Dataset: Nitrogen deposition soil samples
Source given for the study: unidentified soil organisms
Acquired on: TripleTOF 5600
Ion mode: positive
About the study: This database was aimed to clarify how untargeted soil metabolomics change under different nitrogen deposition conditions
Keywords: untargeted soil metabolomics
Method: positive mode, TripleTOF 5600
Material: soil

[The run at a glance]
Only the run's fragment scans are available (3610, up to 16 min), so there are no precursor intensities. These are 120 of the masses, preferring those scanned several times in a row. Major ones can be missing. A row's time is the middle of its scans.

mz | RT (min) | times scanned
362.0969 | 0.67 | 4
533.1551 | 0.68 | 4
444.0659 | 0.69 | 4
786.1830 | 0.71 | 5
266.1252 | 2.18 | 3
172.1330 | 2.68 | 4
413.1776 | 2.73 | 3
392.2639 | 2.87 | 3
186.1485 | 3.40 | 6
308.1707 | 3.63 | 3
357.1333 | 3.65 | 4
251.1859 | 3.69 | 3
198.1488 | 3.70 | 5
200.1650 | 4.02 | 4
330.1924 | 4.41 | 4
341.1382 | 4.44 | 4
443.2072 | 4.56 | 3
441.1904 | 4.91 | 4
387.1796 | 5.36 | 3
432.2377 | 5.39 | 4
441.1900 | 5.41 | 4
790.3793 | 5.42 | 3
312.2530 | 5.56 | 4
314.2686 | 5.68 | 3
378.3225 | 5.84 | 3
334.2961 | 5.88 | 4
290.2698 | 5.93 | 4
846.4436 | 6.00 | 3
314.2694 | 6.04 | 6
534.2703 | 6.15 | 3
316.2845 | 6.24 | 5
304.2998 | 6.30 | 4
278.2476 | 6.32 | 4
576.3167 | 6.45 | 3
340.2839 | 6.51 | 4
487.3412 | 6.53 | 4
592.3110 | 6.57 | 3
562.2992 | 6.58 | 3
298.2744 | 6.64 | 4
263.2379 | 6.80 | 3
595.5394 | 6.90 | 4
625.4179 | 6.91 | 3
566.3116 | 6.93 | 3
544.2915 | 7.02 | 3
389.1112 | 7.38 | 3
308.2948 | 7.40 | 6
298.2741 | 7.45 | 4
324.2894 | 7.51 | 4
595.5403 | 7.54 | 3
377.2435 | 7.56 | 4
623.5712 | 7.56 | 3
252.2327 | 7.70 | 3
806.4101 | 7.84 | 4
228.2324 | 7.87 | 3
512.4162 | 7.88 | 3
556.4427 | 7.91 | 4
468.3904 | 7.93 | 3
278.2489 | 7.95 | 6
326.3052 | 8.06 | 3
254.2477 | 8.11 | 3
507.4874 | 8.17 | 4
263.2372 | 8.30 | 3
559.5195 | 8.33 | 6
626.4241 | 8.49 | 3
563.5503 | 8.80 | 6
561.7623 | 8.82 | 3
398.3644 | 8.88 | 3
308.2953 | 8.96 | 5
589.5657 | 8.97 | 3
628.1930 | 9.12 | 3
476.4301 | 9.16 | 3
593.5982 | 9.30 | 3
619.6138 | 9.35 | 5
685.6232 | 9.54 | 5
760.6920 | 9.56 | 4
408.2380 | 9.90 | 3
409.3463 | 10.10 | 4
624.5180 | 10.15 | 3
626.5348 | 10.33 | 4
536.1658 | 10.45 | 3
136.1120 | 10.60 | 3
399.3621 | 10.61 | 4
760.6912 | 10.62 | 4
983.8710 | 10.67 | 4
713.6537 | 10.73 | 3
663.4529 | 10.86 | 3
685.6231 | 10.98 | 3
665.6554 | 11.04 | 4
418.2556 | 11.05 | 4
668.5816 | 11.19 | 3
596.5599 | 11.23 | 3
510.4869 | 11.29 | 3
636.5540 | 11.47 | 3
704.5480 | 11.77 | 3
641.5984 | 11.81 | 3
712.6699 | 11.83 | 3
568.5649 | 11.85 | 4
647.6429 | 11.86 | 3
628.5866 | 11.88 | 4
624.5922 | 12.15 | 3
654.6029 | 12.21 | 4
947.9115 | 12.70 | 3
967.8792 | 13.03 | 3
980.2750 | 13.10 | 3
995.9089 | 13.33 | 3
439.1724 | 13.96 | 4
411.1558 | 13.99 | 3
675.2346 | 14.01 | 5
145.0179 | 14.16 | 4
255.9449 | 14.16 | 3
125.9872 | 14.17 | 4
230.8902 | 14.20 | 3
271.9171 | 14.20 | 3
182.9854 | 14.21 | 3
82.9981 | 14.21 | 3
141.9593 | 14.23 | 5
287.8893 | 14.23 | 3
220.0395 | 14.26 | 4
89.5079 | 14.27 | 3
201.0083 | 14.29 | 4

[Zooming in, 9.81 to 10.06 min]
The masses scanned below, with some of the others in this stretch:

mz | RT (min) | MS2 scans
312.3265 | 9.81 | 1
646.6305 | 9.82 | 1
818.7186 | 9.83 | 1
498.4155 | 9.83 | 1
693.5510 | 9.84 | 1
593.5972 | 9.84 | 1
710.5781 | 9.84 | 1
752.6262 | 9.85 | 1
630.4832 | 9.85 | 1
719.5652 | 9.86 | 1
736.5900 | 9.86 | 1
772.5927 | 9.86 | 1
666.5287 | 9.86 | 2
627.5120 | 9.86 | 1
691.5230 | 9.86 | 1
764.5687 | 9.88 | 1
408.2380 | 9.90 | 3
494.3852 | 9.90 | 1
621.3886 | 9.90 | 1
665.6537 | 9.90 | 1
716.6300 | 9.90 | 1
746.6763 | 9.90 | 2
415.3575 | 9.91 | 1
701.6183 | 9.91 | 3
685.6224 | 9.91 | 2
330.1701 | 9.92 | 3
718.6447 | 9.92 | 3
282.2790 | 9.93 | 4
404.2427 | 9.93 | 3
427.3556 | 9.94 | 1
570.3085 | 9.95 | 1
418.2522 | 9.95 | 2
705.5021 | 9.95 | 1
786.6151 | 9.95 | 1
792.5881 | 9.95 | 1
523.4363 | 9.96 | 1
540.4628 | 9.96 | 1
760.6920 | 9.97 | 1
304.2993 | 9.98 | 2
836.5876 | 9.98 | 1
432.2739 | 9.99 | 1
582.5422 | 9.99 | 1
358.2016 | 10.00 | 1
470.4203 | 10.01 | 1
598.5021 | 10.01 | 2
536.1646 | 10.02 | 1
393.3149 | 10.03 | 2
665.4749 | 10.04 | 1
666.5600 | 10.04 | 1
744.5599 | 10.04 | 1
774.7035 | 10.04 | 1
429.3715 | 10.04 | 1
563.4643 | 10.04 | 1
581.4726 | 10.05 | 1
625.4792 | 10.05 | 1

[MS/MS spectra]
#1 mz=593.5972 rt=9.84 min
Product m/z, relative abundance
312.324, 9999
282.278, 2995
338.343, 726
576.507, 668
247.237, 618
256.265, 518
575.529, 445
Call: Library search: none. Formula candidates: C38H77N2O2+, score 0.81. The first would be C38H76N2O2 as [M+H]+. Assuming C38H77N2O2+: peaks explained: 338.343 C22H44NO+, 312.324 C20H42NO+, 282.278 C18H36NO+, 256.265 C16H34NO+, 247.237 C13H31N2O2+.

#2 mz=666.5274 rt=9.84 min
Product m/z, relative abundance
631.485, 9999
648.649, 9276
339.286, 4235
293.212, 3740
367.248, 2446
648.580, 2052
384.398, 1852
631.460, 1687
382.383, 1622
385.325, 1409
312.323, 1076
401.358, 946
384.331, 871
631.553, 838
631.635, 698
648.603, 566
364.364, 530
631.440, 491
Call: Tentative composition C39H72NO7+.

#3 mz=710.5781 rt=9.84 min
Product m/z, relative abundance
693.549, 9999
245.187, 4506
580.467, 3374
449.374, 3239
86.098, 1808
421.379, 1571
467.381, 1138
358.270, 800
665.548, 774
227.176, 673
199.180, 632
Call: Tentative composition C39H76N5O6+. (p = 0.65).
Peak formulas, by exact mass:
- 693.549 C39H73N4O6+ (NH3 lost)
- 421.379 C26H49N2O2+
- 358.270 C18H36N3O4+
- 245.187 C12H25N2O3+
- 227.176 C12H23N2O2+
- 199.180 C11H23N2O+
- 86.098 C5H12N+

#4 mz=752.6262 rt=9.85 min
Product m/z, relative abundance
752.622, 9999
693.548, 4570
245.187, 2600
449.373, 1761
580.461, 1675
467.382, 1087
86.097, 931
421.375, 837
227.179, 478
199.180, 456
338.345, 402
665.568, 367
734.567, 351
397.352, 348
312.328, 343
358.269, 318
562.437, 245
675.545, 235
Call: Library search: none. Formula: undetermined. Mass differences fit C3H9N to 693.548. Low-mass fragments fit 86.097 C5H12N+. Often a marker: 86.097 (leucine or isoleucine immonium); isomers are possible.

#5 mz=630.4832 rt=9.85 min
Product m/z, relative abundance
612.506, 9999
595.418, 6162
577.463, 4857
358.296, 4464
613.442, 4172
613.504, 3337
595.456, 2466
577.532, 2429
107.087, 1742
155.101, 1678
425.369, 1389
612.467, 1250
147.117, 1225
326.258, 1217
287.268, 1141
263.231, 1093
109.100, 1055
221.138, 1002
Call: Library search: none. Formula: undetermined. Low-mass fragments fit 147.117 C11H15+.

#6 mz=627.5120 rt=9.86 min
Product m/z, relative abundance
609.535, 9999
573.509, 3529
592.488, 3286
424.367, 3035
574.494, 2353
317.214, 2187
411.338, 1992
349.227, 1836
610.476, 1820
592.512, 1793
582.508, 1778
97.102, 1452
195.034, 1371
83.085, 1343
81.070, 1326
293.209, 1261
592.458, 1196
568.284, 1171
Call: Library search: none. Formula: undetermined. Low-mass fragments fit 97.102 C7H13+, 83.085 C6H11+, 81.070 C6H9+.

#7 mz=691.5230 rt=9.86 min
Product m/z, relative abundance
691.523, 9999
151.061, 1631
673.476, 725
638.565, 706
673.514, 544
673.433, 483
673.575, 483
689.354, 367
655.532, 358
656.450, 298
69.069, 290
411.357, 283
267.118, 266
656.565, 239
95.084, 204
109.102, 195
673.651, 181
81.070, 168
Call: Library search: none. Formula: undetermined. Mass differences fit H2O to 673.514. Low-mass fragments fit 109.102 C8H13+, 81.070 C6H9+, 69.069 C5H9+.

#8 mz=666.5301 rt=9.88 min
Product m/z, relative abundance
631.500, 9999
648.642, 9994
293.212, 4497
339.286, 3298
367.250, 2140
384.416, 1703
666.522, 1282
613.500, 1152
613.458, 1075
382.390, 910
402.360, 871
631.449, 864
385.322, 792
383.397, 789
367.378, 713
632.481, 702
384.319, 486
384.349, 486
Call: The ion is C39H72NO7+. A better scan would help confirm this.

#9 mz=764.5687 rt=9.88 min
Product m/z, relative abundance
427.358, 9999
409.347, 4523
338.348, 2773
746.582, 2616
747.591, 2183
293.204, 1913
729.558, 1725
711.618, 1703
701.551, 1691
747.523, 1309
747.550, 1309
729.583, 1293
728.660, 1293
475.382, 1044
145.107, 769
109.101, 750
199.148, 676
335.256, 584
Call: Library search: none. Formula: undetermined. Low-mass fragments fit 145.107 C5H13N4O+, 109.101 C8H13+.

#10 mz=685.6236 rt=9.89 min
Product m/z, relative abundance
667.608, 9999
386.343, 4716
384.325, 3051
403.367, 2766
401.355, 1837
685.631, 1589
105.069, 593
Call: Ion C44H81N2O3+, likely [M+H]+ of C44H80N2O3; structure open. (p = 0.88).
Peak formulas, by exact mass:
- 685.631 precursor
- 667.608 C44H79N2O2+ (H2O lost)
- 403.367 C26H47N2O+
- 401.355 C26H45N2O+
- 386.343 C26H44NO+
- 384.325 C26H42NO+
- 105.069 C8H9+
Possible structures for C44H80N2O3 [M+H]+ (probability):
- CCCCCCCCCCCCCCCCCC(=O)NCc1cccc(CNC(=O)CCCCCCCCCCC(O)CCCCCC)c1 23%
- CCCCCCCCCCCCCCCCCC(=O)NCc1cccc(CNC(=O)CCCCCCCCCCCCCCCCCO)c1 (in silico) 3%
- something else 74%

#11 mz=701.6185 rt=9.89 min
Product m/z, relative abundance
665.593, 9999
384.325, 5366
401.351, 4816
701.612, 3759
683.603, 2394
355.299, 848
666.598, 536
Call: Tentatively CCCCCCC(O)CCCCCCCCCCC(=O)NCc1cccc(CNC(=O)CCCCCCCCCCC(O)CCCCCC)c1 or a related isomer (C44H80N2O4, [M+H]+). (p = 0.55). Likely class: Fatty Acyls.
Peak formulas, by exact mass:
- 701.612 precursor
- 683.603 C44H79N2O3+ (H2O lost)
- 665.593 C44H77N2O2+ (2 H2O lost)
- 401.351 C26H45N2O+
- 384.325 C26H42NO+
- 355.299 C25H39O+

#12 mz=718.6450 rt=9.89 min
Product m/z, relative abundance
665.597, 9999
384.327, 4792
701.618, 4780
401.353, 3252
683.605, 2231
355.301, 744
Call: Ion C44H84N3O4+, likely [M+NH4]+ of C44H80N2O4; structure open. (p = 0.72).
Peak formulas, by exact mass:
- 701.618 C44H81N2O4+ (NH3 lost)
- 683.605 C44H79N2O3+ (H2O + NH3 lost)
- 665.597 C44H77N2O2+ (2 H2O + NH3 lost)
- 401.353 C26H45N2O+
- 384.327 C26H42NO+
- 355.301 C25H39O+

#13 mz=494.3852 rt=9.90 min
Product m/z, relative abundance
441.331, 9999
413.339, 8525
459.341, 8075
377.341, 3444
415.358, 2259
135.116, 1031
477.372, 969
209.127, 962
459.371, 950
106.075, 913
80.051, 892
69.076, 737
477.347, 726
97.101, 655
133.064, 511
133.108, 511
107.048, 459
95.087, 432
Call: Tentative composition C29H52NO5+.

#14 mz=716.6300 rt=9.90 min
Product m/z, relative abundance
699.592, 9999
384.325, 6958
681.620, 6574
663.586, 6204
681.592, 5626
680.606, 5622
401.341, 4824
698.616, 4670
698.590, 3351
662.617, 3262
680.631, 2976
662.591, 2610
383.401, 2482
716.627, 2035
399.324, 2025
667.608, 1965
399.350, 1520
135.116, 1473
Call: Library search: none. Formula: undetermined. Mass differences fit H2O to 698.616, H2O + NH3 to 681.592, 2 H2O to 680.606.

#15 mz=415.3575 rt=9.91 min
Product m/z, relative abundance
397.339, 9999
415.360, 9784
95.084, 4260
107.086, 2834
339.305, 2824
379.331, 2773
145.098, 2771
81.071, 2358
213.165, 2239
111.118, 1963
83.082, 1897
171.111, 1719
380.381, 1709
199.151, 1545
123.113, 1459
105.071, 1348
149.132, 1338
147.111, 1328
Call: Ion C28H47O2+, likely [M+H]+ of C28H46O2; structure open.

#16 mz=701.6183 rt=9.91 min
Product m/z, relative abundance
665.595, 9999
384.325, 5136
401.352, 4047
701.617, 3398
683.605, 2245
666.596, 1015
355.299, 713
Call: Tentatively CCCCCCC(O)CCCCCCCCCCC(=O)NCc1cccc(CNC(=O)CCCCCCCCCCC(O)CCCCCC)c1 or a related isomer (C44H80N2O4, [M+H]+). (p = 0.55).
Peak formulas, by exact mass:
- 701.617 precursor
- 683.605 C44H79N2O3+ (H2O lost)
- 665.595 C44H77N2O2+ (2 H2O lost)
- 401.352 C26H45N2O+
- 384.325 C26H42NO+
- 355.299 C25H39O+

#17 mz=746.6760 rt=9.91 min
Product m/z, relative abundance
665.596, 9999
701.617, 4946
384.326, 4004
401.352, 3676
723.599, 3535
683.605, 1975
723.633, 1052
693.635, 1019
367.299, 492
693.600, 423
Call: Tentative composition C46H88N3O4+. Another ion of the same compound would help confirm this. (p = 0.52).
Peak formulas, by exact mass:
- 701.617 C44H81N2O4+ (C2H7N lost)
- 693.635 C46H81N2O2+ (2 H2O + NH3 lost)
- 683.605 C44H79N2O3+
- 665.596 C44H77N2O2+
- 401.352 C26H45N2O+
- 384.326 C26H42NO+

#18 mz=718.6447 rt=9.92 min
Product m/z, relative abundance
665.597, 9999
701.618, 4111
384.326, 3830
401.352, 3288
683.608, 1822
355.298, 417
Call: Ion C44H84N3O4+, likely [M+NH4]+ of C44H80N2O4; structure open. (p = 0.72).
Peak formulas, by exact mass:
- 701.618 C44H81N2O4+ (NH3 lost)
- 683.608 C44H79N2O3+ (H2O + NH3 lost)
- 665.597 C44H77N2O2+ (2 H2O + NH3 lost)
- 401.352 C26H45N2O+
- 384.326 C26H42NO+

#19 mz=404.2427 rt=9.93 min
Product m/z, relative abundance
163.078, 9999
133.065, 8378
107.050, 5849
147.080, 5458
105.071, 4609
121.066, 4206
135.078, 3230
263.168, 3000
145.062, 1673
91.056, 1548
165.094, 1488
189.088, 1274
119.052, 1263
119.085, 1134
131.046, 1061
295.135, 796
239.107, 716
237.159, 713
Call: The ion is C23H34NO5+. A better scan would help confirm this. (p = 0.95).
Peak formulas, by exact mass:
- 147.080 C10H11O+
- 133.065 C9H9O+
- 121.066 C8H9O+
- 119.085 C9H11+
- 107.050 C7H7O+
- 105.071 C8H9+
Possible structures for C23H30O5 [M+NH4]+ (probability):
- CCCCOCC(O)COc1ccc(Cc2ccc(OCC3CO3)cc2)cc1 (in silico) 10%
- something else 90%

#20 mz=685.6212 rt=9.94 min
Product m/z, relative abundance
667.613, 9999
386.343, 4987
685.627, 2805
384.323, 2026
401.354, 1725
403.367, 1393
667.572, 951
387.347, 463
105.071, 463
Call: Ion C44H81N2O3+, likely [M+H]+ of C44H80N2O3; structure open. (p = 0.87).
Peak formulas, by exact mass:
- 685.627 precursor
- 667.613 C44H79N2O2+ (H2O lost)
- 403.367 C26H47N2O+
- 401.354 C26H45N2O+
- 386.343 C26H44NO+
- 384.323 C26H42NO+
- 105.071 C8H9+
Possible structures for C44H80N2O3 [M+H]+ (probability):
- CCCCCCCCCCCCCCCCCC(=O)NCc1cccc(CNC(=O)CCCCCCCCCCC(O)CCCCCC)c1 23%
- CCCCCCCCCCCCCCCCCC(=O)NCc1cccc(CNC(=O)CCCCCCCCCCCCCCCCCO)c1 (in silico) 3%
- something else 74%

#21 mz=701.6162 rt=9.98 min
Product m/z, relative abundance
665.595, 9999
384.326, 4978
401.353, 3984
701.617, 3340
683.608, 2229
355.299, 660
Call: Tentatively CCCCCCC(O)CCCCCCCCCCC(=O)NCc1cccc(CNC(=O)CCCCCCCCCCC(O)CCCCCC)c1 or a related isomer (C44H80N2O4, [M+H]+). (p = 0.55). Likely class: Fatty Acyls.
Peak formulas, by exact mass:
- 701.617 precursor
- 683.608 C44H79N2O3+ (H2O lost)
- 665.595 C44H77N2O2+ (2 H2O lost)
- 401.353 C26H45N2O+
- 384.326 C26H42NO+
- 355.299 C25H39O+

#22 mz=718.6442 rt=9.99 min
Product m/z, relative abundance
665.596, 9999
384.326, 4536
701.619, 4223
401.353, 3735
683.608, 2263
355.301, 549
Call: Ion C44H84N3O4+, likely [M+NH4]+ of C44H80N2O4; structure open. (p = 0.72).
Peak formulas, by exact mass:
- 701.619 C44H81N2O4+ (NH3 lost)
- 683.608 C44H79N2O3+ (H2O + NH3 lost)
- 665.596 C44H77N2O2+ (2 H2O + NH3 lost)
- 401.353 C26H45N2O+
- 384.326 C26H42NO+
- 355.301 C25H39O+

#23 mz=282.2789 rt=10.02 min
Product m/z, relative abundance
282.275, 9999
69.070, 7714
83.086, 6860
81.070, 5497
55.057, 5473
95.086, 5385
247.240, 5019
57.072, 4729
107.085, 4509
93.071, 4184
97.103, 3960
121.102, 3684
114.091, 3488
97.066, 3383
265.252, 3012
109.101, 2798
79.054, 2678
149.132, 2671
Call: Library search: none. Formula candidates: C18H36NO+, score 0.74. The first would be C18H35NO as [M+H]+. Assuming C18H36NO+: peaks explained: 265.252 C18H33O+, 247.240 C18H31+, 149.132 C11H17+, 121.102 C9H13+, 114.091 C6H12NO+, 109.101 C8H13+, 107.085 C8H11+, 97.066 C6H9O+, 95.086 C7H11+, 93.071 C7H9+, 83.086 C6H11+, 81.070 C6H9+, 79.054 C6H7+, 69.070 C5H9+. Mass differences fit NH3 to 265.252, H2O + NH3 to 247.240.

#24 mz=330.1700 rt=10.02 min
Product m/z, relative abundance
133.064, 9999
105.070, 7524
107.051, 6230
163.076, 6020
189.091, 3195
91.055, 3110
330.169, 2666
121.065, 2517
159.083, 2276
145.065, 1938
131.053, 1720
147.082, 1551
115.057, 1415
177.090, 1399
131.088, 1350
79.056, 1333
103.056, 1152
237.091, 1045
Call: Tentatively c1cc(OCC2CO2)ccc1Cc1ccc(OCC2CO2)cc1 or a related isomer (C19H20O4, [M+NH4]+). (p = 0.56).
Peak formulas, by exact mass:
- 330.169 precursor
- 237.091 C16H13O2+
- 189.091 C12H13O2+
- 177.090 C11H13O2+
- 163.076 C10H11O2+
- 145.065 C10H9O+
- 133.064 C9H9O+
- 121.065 C8H9O+
- 105.070 C8H9+
- 91.055 C7H7+
Possible structures for C19H20O4 [M+NH4]+ (probability):
- c1cc(OCC2CO2)ccc1Cc1ccc(OCC2CO2)cc1 30%
- c1ccc(OCC2CO2)c(Cc2ccccc2OCC2CO2)c1 12%
- c1ccc(OCC2CO2)c(Cc2ccc(OCC3CO3)cc2)c1 7%
- something else 51%

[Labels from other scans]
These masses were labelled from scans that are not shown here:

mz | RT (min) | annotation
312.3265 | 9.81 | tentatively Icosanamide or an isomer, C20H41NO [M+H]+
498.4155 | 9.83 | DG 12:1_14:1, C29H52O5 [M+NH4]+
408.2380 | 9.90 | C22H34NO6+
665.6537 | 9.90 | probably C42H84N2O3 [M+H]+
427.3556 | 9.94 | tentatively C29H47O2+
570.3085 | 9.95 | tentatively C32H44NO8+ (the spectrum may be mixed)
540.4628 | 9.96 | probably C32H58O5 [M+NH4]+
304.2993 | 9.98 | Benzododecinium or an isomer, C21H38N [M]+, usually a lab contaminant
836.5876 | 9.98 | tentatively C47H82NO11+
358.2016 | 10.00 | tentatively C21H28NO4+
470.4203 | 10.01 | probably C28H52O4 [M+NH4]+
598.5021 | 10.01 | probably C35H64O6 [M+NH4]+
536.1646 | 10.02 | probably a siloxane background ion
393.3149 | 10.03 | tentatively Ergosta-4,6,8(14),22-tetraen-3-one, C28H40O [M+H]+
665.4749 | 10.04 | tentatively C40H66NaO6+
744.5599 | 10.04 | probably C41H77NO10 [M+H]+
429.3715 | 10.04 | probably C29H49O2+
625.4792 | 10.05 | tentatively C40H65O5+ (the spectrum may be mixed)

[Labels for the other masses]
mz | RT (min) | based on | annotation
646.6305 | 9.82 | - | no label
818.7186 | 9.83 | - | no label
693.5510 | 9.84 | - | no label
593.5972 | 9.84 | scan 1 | no label
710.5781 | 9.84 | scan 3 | tentatively C39H76N5O6+
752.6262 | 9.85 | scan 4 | no label
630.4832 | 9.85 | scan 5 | no label
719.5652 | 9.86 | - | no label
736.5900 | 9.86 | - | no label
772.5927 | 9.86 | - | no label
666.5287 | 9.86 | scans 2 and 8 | tentatively C39H72NO7+
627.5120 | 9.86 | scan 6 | no label
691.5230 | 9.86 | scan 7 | no label
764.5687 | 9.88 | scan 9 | no label
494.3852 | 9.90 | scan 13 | tentatively C29H52NO5+
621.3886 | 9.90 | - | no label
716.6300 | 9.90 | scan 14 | no label
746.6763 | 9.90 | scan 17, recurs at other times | tentatively C46H88N3O4+ (perhaps background, or a peak's tail)
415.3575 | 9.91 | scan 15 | probably C28H46O2 [M+H]+
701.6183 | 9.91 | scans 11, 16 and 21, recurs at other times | tentatively CCCCCCC(O)CCCCCCCCCCC(=O)NCc1cccc(CNC(=O)CCCCCCCCCCC(O)CCCCCC)c1 or an isomer, C44H80N2O4 [M+H]+, usually a lab contaminant (perhaps background, or a peak's tail)
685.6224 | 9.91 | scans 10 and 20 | probably C44H80N2O3 [M+H]+
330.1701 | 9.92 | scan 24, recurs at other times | tentatively c1cc(OCC2CO2)ccc1Cc1ccc(OCC2CO2)cc1 or an isomer, C19H20O4 [M+NH4]+, usually a lab contaminant (perhaps background, or a peak's tail)
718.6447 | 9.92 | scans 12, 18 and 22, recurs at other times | probably C44H80N2O4 [M+NH4]+ (perhaps background, or a peak's tail)
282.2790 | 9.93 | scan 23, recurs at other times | no label (perhaps background, or a peak's tail)
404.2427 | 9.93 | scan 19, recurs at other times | probably C23H34NO5+ (perhaps background, or a peak's tail)
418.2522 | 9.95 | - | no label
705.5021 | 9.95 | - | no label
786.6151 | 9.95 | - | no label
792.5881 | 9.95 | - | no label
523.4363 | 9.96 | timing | probably [M+H]+ of the molecule that gives 540.4628 (C32H58O5)
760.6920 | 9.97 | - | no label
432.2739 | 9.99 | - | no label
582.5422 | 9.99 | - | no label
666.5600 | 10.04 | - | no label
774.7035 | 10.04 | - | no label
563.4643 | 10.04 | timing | probably [M+H-H2O]+ of the molecule that gives 598.5021 (C35H64O6)
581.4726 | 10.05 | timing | probably [M+H]+ of the molecule that gives 598.5021 (C35H64O6)

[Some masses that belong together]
- At 9.96 min, 2 masses probably come from one molecule, C32H58O5: 540.4628 [M+NH4]+ and 523.4363 [M+H]+.
- At 10.01 min, 3 masses probably come from one molecule, C35H64O6: 598.5021 [M+NH4]+, 581.4726 [M+H]+ and 563.4643 [M+H-H2O]+.